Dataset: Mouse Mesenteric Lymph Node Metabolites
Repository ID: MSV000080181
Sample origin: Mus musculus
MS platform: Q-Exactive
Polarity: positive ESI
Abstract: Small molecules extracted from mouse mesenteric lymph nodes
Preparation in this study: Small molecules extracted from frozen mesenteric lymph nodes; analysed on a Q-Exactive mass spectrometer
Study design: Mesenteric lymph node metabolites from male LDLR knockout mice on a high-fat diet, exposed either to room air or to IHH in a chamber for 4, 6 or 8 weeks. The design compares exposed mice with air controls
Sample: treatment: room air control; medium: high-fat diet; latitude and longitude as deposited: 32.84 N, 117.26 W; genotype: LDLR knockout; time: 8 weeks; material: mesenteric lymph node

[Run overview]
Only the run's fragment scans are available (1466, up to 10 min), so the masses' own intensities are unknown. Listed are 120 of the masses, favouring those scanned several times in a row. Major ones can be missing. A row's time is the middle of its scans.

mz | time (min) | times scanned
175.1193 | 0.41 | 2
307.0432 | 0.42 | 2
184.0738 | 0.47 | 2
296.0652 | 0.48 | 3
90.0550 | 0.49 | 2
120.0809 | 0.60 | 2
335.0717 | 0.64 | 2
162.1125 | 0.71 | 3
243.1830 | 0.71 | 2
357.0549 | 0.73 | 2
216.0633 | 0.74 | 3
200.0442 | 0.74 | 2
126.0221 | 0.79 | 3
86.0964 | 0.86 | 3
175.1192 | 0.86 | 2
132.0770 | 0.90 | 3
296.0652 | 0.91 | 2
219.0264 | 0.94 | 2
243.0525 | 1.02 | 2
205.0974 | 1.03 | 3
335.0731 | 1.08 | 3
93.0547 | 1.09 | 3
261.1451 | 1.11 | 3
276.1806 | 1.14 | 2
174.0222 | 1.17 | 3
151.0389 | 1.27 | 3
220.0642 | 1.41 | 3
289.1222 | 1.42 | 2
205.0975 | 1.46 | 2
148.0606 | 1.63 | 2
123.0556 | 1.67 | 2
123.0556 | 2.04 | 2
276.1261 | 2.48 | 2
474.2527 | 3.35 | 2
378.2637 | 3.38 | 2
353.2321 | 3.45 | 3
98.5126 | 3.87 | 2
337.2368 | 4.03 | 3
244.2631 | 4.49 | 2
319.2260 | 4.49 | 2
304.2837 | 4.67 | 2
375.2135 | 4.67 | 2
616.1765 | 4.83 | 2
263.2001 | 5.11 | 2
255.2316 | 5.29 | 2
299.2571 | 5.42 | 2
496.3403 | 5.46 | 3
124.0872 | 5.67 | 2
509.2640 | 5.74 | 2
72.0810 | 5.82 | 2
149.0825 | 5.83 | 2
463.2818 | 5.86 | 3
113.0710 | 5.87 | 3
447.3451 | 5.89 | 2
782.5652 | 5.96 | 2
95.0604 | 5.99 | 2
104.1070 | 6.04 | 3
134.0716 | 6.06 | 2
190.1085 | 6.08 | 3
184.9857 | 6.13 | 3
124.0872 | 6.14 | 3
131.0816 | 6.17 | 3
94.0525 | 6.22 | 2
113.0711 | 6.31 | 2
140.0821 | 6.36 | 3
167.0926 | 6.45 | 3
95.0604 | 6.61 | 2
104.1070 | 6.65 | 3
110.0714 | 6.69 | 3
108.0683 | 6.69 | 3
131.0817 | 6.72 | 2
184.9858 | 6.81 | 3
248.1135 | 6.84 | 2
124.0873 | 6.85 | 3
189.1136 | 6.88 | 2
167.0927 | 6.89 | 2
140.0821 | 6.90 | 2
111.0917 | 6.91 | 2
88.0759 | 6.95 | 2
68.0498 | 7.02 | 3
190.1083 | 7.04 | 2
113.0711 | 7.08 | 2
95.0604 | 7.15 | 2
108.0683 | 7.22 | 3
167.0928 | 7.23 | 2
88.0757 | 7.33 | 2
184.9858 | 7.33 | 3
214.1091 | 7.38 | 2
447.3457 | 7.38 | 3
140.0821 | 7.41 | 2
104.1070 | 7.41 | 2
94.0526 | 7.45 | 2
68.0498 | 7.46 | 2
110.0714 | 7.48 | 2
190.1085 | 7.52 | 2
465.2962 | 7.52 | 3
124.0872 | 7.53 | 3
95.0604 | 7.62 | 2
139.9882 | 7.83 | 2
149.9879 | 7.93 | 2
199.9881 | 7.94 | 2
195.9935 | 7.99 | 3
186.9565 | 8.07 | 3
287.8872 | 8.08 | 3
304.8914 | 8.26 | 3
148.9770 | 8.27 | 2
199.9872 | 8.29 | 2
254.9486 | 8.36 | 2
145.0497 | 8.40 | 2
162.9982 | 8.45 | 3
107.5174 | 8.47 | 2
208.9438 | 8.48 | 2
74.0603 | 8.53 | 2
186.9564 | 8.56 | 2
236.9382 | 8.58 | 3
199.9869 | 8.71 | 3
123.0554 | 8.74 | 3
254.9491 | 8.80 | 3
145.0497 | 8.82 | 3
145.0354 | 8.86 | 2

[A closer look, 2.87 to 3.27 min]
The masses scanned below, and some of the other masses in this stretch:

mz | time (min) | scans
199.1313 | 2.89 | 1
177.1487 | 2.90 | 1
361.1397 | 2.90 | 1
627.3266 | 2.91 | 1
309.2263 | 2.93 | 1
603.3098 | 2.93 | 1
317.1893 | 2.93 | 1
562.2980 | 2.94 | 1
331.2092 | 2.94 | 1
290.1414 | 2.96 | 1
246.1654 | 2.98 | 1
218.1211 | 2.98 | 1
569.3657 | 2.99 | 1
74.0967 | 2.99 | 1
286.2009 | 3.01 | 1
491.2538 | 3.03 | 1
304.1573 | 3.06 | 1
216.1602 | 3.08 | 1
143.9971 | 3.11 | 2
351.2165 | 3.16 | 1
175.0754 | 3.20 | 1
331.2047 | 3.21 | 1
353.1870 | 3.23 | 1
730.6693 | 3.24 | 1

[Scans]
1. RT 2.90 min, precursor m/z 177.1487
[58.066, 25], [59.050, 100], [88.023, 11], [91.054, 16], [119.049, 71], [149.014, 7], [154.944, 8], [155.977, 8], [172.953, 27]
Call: C9H21O3+; most likely C9H20O3 as [M+H]+. No structure assigned. Much of the strong signal is not assigned to this ion.

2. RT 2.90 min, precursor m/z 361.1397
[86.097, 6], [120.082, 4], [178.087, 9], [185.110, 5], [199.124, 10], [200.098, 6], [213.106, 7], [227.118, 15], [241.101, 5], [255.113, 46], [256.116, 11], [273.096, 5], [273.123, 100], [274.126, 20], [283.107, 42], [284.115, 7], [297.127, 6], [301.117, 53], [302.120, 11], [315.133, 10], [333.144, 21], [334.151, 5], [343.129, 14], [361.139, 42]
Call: C18H21N2O6+; most likely C18H20N2O6 as [M+H]+. No structure assigned.
Annotated peaks: 86.097 = C5H12N+; 120.082 = C8H10N+; 178.087 = C10H12NO2+; 199.124 = C13H15N2+; 227.118 = C14H15N2O+; 255.113 = C15H15N2O2+; 273.123 = C15H17N2O3+ (C3H4O3 lost); 283.107 = C16H15N2O3+ (C2H6O3 lost); 284.115 = C13H18NO6+ (C5H3N lost); 301.117 = C16H17N2O4+ (C2H4O2 lost); 315.133 = C17H19N2O4+ (CH2O2 lost); 333.144 = C17H21N2O5+ (CO lost); 343.129 = C18H19N2O5+ (H2O lost); 361.139 = C18H21N2O6+ (precursor)
Chance of each structure for C18H20N2O6 [M+H]+: CC1=C(CCC(=O)O)C(=Cc2[nH]c(C=O)c(C)c2CCC(=O)O)NC1=O (in silico): 0.09; Cc1c(-c2[nH]c(C=O)c(CCC(=O)O)c2C)[nH]c(C=O)c1CCC(=O)O (in silico): 0.03; Cc1c(C=O)[nH]c(-c2[nH]c(C=O)c(C)c2CCC(=O)O)c1CCC(=O)O (in silico): 0.03; none of these: 0.85

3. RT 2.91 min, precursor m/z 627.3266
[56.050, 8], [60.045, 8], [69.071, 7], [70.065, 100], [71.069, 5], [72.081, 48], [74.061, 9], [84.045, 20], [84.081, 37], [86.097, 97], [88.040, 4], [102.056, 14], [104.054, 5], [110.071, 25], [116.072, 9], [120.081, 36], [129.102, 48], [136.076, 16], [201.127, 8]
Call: Low-mass fragments fit 120.081 C8H10N+, 102.056 C4H8NO2+, 86.097 C5H12N+, 84.081 C5H10N+, 84.045 C4H6NO+, 74.061 C3H8NO+, 72.081 C4H10N+, 70.065 C4H8N+, 69.071 C5H9+, 60.045 C2H6NO+, 56.050 C3H6N+.

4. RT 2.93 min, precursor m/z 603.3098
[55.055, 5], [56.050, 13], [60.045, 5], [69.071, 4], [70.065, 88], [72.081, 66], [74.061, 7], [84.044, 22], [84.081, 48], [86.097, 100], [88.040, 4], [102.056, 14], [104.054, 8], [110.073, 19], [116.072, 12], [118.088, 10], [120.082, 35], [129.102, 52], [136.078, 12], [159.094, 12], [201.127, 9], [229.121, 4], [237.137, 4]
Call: Low-mass fragments fit 118.088 C5H12NO2+, 116.072 C5H10NO2+, 102.056 C4H8NO2+, 86.097 C5H12N+, 84.081 C5H10N+, 84.044 C4H6NO+, 74.061 C3H8NO+, 72.081 C4H10N+, 70.065 C4H8N+, 56.050 C3H6N+.

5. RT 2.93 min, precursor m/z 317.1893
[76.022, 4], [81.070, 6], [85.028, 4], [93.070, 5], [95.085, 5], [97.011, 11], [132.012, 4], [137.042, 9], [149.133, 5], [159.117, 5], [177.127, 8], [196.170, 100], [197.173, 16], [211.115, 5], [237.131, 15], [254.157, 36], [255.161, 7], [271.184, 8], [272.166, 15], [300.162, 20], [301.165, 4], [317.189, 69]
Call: C15H29N2O3S+; most likely C15H28N2O3S as [M+H]+. No structure assigned. Class: Carboxylic acids and derivatives.
Annotated peaks: 76.022 = C2H6NS+; 81.070 = C6H9+; 85.028 = C4H5O2+; 93.070 = C7H9+; 95.085 = C7H11+; 97.011 = C5H5S+; 132.012 = C4H6NO2S+; 137.042 = C8H9S+; 149.133 = C11H17+; 159.117 = C12H15+; 177.127 = C12H17O+; 196.170 = C12H22NO+; 211.115 = C12H19OS+; 237.131 = C14H21OS+; 254.157 = C14H24NOS+ (CH5NO2 lost); 271.184 = C14H27N2OS+ (CH2O2 lost); 272.166 = C14H26NO2S+ (CH3NO lost); 300.162 = C15H26NO3S+ (NH3 lost); 317.189 = C15H29N2O3S+ (precursor)

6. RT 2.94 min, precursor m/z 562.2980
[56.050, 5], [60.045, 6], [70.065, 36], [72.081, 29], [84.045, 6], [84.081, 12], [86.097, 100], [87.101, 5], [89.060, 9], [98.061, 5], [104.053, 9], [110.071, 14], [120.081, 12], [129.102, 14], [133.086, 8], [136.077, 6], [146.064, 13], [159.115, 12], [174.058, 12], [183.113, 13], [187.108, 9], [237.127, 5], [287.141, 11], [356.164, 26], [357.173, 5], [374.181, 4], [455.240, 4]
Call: Low-mass fragments fit 120.081 C8H10N+, 89.060 C4H9O2+, 86.097 C5H12N+, 84.081 C5H10N+, 84.045 C4H6NO+, 72.081 C4H10N+, 70.065 C4H8N+, 60.045 C2H6NO+.

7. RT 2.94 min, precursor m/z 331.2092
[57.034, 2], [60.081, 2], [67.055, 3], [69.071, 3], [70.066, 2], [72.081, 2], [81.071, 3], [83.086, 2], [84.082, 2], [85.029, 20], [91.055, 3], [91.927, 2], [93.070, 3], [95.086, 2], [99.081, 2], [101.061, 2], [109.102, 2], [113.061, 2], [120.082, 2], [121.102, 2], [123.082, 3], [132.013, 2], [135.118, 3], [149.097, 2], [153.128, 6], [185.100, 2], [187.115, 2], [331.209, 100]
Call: Low-mass fragments fit 153.128 C10H17O+, 149.097 C10H13O+, 135.118 C10H15+, 123.082 C8H11O+, 121.102 C9H13+, 120.082 C8H10N+, 113.061 C6H9O2+, 109.102 C8H13+, 101.061 C5H9O2+, 99.081 C6H11O+, 95.086 C7H11+, 93.070 C7H9+, 91.055 C7H7+, 85.029 C4H5O2+, 84.082 C5H10N+, 83.086 C6H11+, 81.071 C6H9+, 72.081 C4H10N+, 70.066 C4H8N+, 69.071 C5H9+, 67.055 C5H7+, 60.081 C3H10N+, 57.034 C3H5O+.

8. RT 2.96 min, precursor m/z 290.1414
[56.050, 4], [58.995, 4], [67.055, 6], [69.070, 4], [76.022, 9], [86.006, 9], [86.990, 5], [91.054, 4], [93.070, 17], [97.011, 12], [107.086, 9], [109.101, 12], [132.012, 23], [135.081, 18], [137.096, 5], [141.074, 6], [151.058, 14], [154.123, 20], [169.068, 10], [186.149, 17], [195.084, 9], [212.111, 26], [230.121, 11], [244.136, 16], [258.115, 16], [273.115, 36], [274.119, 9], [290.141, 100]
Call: C13H24NO4S+; most likely C13H23NO4S as [M+H]+. No structure assigned. Class: Carboxylic acids and derivatives.
Annotated peaks: 56.050 = C3H6N+; 58.995 = C2H3S+; 67.055 = C5H7+; 69.070 = C5H9+; 76.022 = C2H6NS+; 86.006 = C3H4NS+; 86.990 = C3H3OS+; 91.054 = C7H7+; 93.070 = C7H9+; 97.011 = C5H5S+; 107.086 = C8H11+; 109.101 = C8H13+; 132.012 = C4H6NO2S+; 135.081 = C9H11O+; 137.096 = C9H13O+; 141.074 = C8H13S+; 151.058 = C9H11S+; 154.123 = C9H16NO+; 169.068 = C9H13OS+; 186.149 = C10H20NO2+; 195.084 = C11H15OS+; 212.111 = C11H18NOS+ (C2H6O3 lost); 230.121 = C11H20NO2S+ (C2H4O2 lost); 244.136 = C12H22NO2S+ (CH2O2 lost); 258.115 = C12H20NO3S+ (CH4O lost); 273.115 = C13H21O4S+ (NH3 lost); 290.141 = C13H24NO4S+ (precursor)
Chance of each structure for C13H23NO4S [M+H]+: COC(=O)CCCCCCCC1NC(C(=O)O)CS1 (in silico): 0.21; none of these: 0.79

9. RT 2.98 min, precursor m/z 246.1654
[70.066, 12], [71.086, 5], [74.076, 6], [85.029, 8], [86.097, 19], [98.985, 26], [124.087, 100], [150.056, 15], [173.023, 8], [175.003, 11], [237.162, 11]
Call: Low-mass fragments fit 86.097 C5H12N+, 71.086 C5H11+, 70.066 C4H8N+.

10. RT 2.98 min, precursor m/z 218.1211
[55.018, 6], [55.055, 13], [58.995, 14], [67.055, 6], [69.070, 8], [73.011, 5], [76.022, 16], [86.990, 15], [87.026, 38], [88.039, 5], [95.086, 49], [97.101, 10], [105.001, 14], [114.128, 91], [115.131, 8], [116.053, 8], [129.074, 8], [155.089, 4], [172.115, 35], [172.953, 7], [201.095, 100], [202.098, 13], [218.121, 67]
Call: C10H20NO2S+; most likely C10H19NO2S as [M+H]+. No structure assigned. Class: Carboxylic acids and derivatives.
Annotated peaks: 55.018 = C3H3O+; 55.055 = C4H7+; 58.995 = C2H3S+; 67.055 = C5H7+; 69.070 = C5H9+; 73.011 = C3H5S+; 76.022 = C2H6NS+; 86.990 = C3H3OS+; 87.026 = C4H7S+; 88.039 = C3H6NO2+; 95.086 = C7H11+; 97.101 = C7H13+; 105.001 = C3H5O2S+; 114.128 = C7H16N+; 116.053 = C5H10NS+; 129.074 = C7H13S+ (C3H7NO2 lost); 155.089 = C9H15S+ (CH5NO2 lost); 172.115 = C9H18NS+ (CH2O2 lost); 201.095 = C10H17O2S+ (NH3 lost); 218.121 = C10H20NO2S+ (precursor)
Chance of each structure for C10H19NO2S [M+H]+: 2-hexyl-1,3-thiazolidine-4-carboxylic acid, CCCCCCC1NC(C(=O)O)CS1: 0.38; none of these: 0.62

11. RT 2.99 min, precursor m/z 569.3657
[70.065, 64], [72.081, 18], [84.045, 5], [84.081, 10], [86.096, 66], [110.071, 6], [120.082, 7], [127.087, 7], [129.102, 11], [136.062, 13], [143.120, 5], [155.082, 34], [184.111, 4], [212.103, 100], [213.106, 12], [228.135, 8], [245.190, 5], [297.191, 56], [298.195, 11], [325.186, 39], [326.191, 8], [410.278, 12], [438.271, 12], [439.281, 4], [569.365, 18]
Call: C27H49N6O7+; most likely C27H48N6O7 as [M+H]+. No structure assigned. Class: Polypeptides.
Annotated peaks: 70.065 = C4H8N+; 72.081 = C4H10N+; 84.045 = C4H6NO+; 84.081 = C5H10N+; 86.096 = C5H12N+; 110.071 = C5H8N3+; 127.087 = C6H11N2O+; 129.102 = C6H13N2O+; 136.062 = C5H6N5+; 155.082 = C7H11N2O2+; 184.111 = C13H14N+; 212.103 = C9H14N3O3+; 228.135 = C10H18N3O3+; 245.190 = C17H25O+; 325.186 = C15H25N4O4+; 438.271 = C21H36N5O5+; 569.365 = C27H49N6O7+ (precursor)

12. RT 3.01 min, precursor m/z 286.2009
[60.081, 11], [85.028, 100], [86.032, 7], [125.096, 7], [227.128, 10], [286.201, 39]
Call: The ion is C15H28NO4+. Class: Fatty Acyls.
Annotated peaks: 60.081 = C3H10N+; 85.028 = C4H5O2+; 125.096 = C8H13O+; 227.128 = C12H19O4+ (C3H9N lost); 286.201 = C15H28NO4+ (precursor)

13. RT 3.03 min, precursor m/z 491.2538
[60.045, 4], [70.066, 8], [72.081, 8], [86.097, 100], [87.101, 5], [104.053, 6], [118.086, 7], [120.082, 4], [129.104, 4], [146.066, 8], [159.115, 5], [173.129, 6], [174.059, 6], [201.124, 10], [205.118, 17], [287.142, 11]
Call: C21H39N4O7S+; most likely C21H38N4O7S as [M+H]+. No structure assigned.
Annotated peaks: 60.045 = C2H6NO+; 70.066 = C4H8N+; 72.081 = C4H10N+; 86.097 = C5H12N+; 104.053 = C4H10NS+; 118.086 = C5H12NO2+; 173.129 = C8H17N2O2+; 174.059 = C7H12NO2S+; 201.124 = C9H17N2O3+; 205.118 = C8H17N2O4+; 287.142 = C13H23N2O3S+
Chance of each structure for C21H38N4O7S [M+H]+: CSCCC(NC(C)=O)C(=O)NC(CC(C)C)C(=O)NC(CO)C(=O)NC(C(=O)O)C(C)C (in silico): 0.17; none of these: 0.83

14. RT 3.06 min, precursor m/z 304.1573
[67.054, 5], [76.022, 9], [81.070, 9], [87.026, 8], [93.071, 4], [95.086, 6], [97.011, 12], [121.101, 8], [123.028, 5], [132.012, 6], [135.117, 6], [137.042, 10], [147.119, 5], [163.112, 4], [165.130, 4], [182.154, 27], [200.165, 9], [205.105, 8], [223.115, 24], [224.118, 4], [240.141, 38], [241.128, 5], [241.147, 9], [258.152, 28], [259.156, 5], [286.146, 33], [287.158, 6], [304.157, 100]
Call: C14H26NO4S+; most likely C14H25NO4S as [M+H]+. No structure assigned. Class: Carboxylic acids and derivatives.
Annotated peaks: 67.054 = C5H7+; 76.022 = C2H6NS+; 81.070 = C6H9+; 87.026 = C4H7S+; 93.071 = C7H9+; 95.086 = C7H11+; 97.011 = C5H5S+; 121.101 = C9H13+; 132.012 = C4H6NO2S+; 135.117 = C10H15+; 137.042 = C8H9S+; 163.112 = C11H15O+; 182.154 = C11H20NO+; 200.165 = C11H22NO2+; 205.105 = C13H17S+; 223.115 = C13H19OS+; 240.141 = C13H22NOS+ (CH2O2 + H2O lost); 258.152 = C13H24NO2S+ (CH2O2 lost); 286.146 = C14H24NO3S+ (H2O lost); 304.157 = C14H26NO4S+ (precursor)
Chance of each structure for C14H25NO4S [M+H]+: O=C(O)CCCCCCCCCC1NC(C(=O)O)CS1 (in silico): 0.15; none of these: 0.85

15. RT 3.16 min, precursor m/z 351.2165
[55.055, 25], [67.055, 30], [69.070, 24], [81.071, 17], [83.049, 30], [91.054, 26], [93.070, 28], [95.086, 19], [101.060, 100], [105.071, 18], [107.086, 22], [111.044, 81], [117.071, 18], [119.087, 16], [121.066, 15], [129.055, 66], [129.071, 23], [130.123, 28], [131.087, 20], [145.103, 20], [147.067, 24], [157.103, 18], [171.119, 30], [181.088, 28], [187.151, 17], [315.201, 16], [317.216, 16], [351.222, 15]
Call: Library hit: CCC=CCC(O)C=CC1C(O)CC2OC(=CCCCC(=O)O)CC21; C20H30O5; [M+H]+. Class: Organic acids and derivatives / Hydroxy acids and derivatives.
Annotated peaks: 55.055 = C4H7+ from *C=CCC; 67.055 = C5H7+; 69.070 = C5H9+ from *CC=CCC; 81.071 = C6H9+; 83.049 = C5H7O+; 91.054 = C7H7+; 93.070 = C7H9+; 95.086 = C7H11+; 101.060 = C5H9O2+; 105.071 = C8H9+; 107.086 = C8H11+; 111.044 = C6H7O2+; 117.071 = C9H9+; 121.066 = C8H9O+; 129.055 = C6H9O3+

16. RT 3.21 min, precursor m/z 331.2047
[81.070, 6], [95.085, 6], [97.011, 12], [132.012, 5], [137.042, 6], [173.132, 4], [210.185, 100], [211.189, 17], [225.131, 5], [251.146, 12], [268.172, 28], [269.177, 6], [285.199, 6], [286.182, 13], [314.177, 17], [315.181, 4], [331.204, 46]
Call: The ion is C16H31N2O3S+. Class: Carboxylic acids and derivatives.
Annotated peaks: 81.070 = C6H9+; 95.085 = C7H11+; 97.011 = C5H5S+; 132.012 = C4H6NO2S+; 137.042 = C8H9S+; 173.132 = C13H17+; 210.185 = C13H24NO+; 225.131 = C13H21OS+; 251.146 = C15H23OS+; 268.172 = C15H26NOS+ (CH5NO2 lost); 285.199 = C15H29N2OS+ (CH2O2 lost); 286.182 = C15H28NO2S+ (CH3NO lost); 314.177 = C16H28NO3S+ (NH3 lost); 331.204 = C16H31N2O3S+ (precursor)

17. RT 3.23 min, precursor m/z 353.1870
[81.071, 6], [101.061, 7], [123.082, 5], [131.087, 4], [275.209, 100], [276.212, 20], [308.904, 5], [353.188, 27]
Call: The ion is C16H30N2NaO3S+. Class: Carboxylic acids and derivatives. Another ion of the same compound would help confirm this.
Annotated peaks: 81.071 = C6H9+; 101.061 = C5H9O2+; 123.082 = C8H11O+; 131.087 = C10H11+; 275.209 = C15H28N2NaO+ (CH2O2S lost); 353.188 = C16H30N2NaO3S+ (precursor)

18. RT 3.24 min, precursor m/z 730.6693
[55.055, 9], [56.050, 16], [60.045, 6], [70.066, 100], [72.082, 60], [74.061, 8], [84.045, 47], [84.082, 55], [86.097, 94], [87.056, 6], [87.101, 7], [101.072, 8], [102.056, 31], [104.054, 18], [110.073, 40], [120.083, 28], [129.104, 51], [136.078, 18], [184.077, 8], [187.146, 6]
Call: Low-mass fragments fit 102.056 C4H8NO2+, 101.072 C4H9N2O+, 87.056 C3H7N2O+, 86.097 C5H12N+, 84.082 C5H10N+, 84.045 C4H6NO+, 74.061 C3H8NO+, 72.082 C4H10N+, 70.066 C4H8N+, 60.045 C2H6NO+, 56.050 C3H6N+, 55.055 C4H7+.

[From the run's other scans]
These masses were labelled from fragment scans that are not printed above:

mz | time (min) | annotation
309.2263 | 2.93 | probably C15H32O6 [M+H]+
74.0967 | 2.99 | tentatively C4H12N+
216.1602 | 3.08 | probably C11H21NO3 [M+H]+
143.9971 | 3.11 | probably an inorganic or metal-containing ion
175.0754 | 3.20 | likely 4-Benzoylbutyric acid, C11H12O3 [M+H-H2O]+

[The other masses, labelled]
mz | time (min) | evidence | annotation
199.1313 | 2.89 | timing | probably [M+Na]+ of the molecule that gives 177.1487 (C9H20O3)
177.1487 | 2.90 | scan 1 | probably C9H20O3 [M+H]+ (the spectrum may be mixed)
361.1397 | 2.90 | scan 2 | probably C18H20N2O6 [M+H]+
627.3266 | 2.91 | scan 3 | not assigned
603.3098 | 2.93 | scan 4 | not assigned
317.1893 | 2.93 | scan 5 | probably C15H28N2O3S [M+H]+
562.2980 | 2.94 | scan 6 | not assigned
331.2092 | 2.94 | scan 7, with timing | probably [M+Na]+ of the molecule that gives 309.2263 (C15H32O6)
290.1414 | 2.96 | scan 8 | probably C13H23NO4S [M+H]+
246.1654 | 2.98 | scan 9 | not assigned
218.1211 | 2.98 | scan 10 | probably C10H19NO2S [M+H]+
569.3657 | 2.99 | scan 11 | probably C27H48N6O7 [M+H]+
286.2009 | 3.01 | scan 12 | C15H28NO4+
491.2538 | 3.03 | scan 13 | probably C21H38N4O7S [M+H]+
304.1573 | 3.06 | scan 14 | probably C14H25NO4S [M+H]+
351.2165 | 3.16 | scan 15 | putatively CCC=CCC(O)C=CC1C(O)CC2OC(=CCCCC(=O)O)CC21, C20H30O5 [M+H]+
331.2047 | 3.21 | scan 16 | C16H31N2O3S+
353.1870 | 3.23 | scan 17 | probably C16H30N2NaO3S+
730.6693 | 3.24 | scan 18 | not assigned

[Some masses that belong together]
- At 2.90 min, 2 masses probably come from one molecule, C9H20O3: 177.1487 [M+H]+ and 199.1313 [M+Na]+.
- At 2.93 min, 2 masses probably come from one molecule, C15H32O6: 309.2263 [M+H]+ and 331.2092 [M+Na]+.